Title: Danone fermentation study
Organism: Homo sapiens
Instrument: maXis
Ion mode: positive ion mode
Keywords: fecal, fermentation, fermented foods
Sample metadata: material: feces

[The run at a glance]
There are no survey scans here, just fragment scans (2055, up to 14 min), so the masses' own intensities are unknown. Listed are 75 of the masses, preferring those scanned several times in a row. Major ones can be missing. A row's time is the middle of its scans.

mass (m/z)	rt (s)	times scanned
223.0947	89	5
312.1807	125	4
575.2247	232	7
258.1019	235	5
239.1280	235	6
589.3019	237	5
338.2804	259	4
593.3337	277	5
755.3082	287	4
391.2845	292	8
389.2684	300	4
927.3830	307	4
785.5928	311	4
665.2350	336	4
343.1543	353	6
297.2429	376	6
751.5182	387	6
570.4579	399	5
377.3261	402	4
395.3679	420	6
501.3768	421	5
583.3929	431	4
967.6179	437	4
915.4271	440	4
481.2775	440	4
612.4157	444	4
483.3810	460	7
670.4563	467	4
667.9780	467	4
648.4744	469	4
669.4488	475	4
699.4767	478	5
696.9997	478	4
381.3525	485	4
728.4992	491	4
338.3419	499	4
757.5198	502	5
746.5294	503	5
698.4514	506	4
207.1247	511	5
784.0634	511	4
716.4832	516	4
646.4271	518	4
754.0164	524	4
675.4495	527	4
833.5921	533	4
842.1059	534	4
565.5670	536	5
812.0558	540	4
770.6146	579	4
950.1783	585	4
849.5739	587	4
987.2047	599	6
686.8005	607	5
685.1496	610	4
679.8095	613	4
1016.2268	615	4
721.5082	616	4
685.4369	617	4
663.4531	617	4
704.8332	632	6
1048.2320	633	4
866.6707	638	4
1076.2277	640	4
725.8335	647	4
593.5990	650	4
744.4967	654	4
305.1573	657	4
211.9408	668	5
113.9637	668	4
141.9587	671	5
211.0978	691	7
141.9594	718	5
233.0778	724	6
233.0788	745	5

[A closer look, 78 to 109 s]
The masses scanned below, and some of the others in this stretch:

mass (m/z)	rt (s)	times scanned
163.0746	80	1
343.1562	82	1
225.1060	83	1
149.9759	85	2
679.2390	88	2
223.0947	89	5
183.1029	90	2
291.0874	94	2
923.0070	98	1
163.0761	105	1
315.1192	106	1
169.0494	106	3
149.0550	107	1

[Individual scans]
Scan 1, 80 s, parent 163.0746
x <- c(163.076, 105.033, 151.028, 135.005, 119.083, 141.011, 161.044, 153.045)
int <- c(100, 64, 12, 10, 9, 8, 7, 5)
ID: Ion formula probably C10H11O2+. This scan alone may not settle the call.
Chance of each structure: Allyl benzoate, C=CCOC(=O)c1ccccc1 as [M+H]+ (30%) | Benzoylacetone, CC(=O)CC(=O)c1ccccc1 as [M+H]+ (9%) | 3-hydroxypropyl benzoate, O=C(OCCCO)c1ccccc1 as [M+H-H2O]+ (5%) | something else (56%)
Assigned peaks: 163.076: precursor | 105.033: C7H5O+ (C3H6O lost)

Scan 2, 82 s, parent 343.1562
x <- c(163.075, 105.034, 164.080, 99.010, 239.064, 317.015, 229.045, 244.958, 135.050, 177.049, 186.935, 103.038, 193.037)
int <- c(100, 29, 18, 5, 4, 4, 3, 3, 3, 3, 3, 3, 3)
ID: [M+H]+ of C20H22O5, probably Di(propylene glycol) dibenzoate, CC(COCC(C)OC(=O)c1ccccc1)OC(=O)c1ccccc1. This scan alone may not settle the call.
Chance of each structure for C20H22O5 [M+H]+: Di(propylene glycol) dibenzoate, CC(COCC(C)OC(=O)c1ccccc1)OC(=O)c1ccccc1 (72%) | 2-(2-benzoyloxypropoxy)propyl benzoate, CC(COC(=O)c1ccccc1)OCC(C)OC(=O)c1ccccc1 (5%) | something else (23%)
Assigned peaks: 163.075: C10H11O2+ from *CC(C)OC(=O)c1ccccc1 | 105.034: C7H5O+ benzoyl

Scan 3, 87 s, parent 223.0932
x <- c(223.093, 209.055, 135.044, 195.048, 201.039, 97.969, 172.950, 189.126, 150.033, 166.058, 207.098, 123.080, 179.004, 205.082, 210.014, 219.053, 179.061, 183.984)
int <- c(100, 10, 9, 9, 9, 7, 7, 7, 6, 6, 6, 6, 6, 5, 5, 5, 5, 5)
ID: Ion formula probably C10H16NaO4+. This scan alone may not settle the call.

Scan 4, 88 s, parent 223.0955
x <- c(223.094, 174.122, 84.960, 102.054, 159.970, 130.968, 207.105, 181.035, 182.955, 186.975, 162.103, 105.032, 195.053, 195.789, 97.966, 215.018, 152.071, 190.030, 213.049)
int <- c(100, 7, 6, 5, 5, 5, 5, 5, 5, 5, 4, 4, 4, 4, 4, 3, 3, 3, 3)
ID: Ion formula probably C10H16NaO4+. This scan alone may not settle the call.

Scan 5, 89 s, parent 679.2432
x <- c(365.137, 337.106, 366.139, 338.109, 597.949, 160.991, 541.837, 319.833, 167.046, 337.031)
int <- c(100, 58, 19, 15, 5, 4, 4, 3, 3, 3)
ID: Ion C35H35N8O5S+, likely [M+H]+ of C35H34N8O5S; structure open. This scan alone may not settle the call.
Chance of each structure for C35H34N8O5S [M+H]+: [C-]#[N+]C(=Cc1cc2c(s1)-c1ccc(N(C)CCOC(=O)NCc3ccc(COc4nc(N)nc5nc[nH]c45)cc3)cc1C2(C)C)C(=O)OC (19%) | COC(=O)C(C#N)=Cc1cc2c(s1)-c1ccc(N(C)CCOC(=O)NCc3ccc(COc4nc(N)nc5nc[nH]c45)cc3)cc1C2(C)C (7%) | something else (74%)

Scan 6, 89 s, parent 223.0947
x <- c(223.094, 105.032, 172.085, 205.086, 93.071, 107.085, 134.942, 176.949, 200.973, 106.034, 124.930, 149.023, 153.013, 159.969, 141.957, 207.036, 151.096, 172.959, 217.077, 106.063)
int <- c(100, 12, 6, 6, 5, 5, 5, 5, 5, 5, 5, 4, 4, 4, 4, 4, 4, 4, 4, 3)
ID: Ion formula probably C10H16NaO4+. This scan alone may not settle the call.

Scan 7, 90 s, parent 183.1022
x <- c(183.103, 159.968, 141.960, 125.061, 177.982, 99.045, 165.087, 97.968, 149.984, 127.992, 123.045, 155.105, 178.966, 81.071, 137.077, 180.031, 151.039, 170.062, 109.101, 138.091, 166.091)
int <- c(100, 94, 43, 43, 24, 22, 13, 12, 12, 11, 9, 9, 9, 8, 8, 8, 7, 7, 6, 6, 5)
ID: The ion is C10H15O3+. This scan alone may not settle the call. Much of the strong signal is not assigned to this ion.

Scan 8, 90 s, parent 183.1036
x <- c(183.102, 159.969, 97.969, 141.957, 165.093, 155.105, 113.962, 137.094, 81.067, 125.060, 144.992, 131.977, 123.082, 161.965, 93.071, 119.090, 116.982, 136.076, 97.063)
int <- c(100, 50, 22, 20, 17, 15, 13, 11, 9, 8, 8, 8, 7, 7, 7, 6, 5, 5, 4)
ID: Reads as inorganic or metal-containing ion. This scan alone may not settle the call.

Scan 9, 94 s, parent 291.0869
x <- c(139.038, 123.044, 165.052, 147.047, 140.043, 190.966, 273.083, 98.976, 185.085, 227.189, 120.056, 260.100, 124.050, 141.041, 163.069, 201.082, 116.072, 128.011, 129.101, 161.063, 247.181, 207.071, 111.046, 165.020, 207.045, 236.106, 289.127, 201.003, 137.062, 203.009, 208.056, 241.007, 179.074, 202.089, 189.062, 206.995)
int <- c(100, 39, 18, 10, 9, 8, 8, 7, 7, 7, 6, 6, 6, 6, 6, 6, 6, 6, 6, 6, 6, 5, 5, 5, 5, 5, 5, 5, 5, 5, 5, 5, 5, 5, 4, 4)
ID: Ion C15H15O6+, likely [M+H]+ of C15H14O6; structure open. Likely class: Flavonoids.
Chance of each structure for C15H14O6 [M+H]+: epicatechin, Oc1cc(O)c2c(c1)OC(c1ccc(O)c(O)c1)C(O)C2 (26%) | something else (74%)
Assigned peaks: 139.038: C7H7O3+ | 123.044: C7H7O2+

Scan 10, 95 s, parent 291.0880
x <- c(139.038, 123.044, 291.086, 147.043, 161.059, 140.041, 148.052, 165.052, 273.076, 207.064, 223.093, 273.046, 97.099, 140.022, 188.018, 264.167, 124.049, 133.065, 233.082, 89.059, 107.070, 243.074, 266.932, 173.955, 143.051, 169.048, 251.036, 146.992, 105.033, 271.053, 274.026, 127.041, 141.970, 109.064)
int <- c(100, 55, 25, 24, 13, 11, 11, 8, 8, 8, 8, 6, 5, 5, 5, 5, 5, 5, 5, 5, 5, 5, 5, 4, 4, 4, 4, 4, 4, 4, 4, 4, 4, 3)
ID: [M+H]+ of C15H14O6, probably epicatechin, Oc1cc(O)c2c(c1)OC(c1ccc(O)c(O)c1)C(O)C2.

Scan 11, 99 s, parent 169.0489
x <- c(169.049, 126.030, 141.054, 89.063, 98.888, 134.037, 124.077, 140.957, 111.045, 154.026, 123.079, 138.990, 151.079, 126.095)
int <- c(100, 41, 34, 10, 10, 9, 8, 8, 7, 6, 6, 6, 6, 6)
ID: The ion is C8H9O4+. This scan alone may not settle the call.

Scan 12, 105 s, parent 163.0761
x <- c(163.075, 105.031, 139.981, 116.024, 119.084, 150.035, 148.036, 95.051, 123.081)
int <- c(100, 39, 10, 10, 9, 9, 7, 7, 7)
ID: The ion is C10H11O2+. This scan alone may not settle the call.

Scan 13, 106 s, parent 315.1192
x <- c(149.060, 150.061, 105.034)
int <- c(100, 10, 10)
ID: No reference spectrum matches. Tentative formulas, best first: C13H19N2O7+, score 0.36.

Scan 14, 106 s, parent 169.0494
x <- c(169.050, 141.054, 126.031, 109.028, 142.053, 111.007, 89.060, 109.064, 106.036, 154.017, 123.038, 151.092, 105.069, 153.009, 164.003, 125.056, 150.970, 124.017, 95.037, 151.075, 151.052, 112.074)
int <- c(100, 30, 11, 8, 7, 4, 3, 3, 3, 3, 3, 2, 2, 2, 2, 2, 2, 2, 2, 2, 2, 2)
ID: Ion C8H9O4+, likely [M+H]+ of C8H8O4; structure open.

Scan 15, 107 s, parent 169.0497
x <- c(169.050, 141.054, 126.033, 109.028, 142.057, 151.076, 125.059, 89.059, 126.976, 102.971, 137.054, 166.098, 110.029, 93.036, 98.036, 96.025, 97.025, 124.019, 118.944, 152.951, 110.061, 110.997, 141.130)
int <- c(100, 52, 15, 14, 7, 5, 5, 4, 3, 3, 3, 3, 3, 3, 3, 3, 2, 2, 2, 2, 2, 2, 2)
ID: Ion C8H9O4+, likely [M+H]+ of C8H8O4; structure open. This scan alone may not settle the call.
Chance of each structure for C8H8O4 [M+H]+: 2,6-Dimethoxyquinone, COC1=CC(=O)C=C(OC)C1=O (20%) | 3-methoxy-6-methylcyclohex-5-ene-1,2,4-trione, COC1C(=O)C=C(C)C(=O)C1=O (13%) | something else (67%)
Assigned peaks: 169.050: precursor | 141.054: C7H9O3+ (CO lost) | 109.028: C6H5O2+ (C2H4O2 lost)

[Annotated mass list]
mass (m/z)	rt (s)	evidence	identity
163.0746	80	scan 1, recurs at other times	tentatively C10H11O2+ (perhaps background, or a peak's tail)
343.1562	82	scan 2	likely Di(propylene glycol) dibenzoate, C20H22O5 [M+H]+, usually a lab contaminant
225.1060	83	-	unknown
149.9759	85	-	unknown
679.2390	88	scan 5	probably C35H34N8O5S [M+H]+
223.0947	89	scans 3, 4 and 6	tentatively C10H16NaO4+
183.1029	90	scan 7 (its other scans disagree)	probably C10H15O3+ (the spectrum may be mixed)
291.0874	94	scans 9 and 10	likely epicatechin, C15H14O6 [M+H]+
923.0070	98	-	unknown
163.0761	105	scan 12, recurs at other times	probably C10H11O2+ (perhaps background, or a peak's tail)
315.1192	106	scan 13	unknown
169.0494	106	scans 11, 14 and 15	probably C8H8O4 [M+H]+
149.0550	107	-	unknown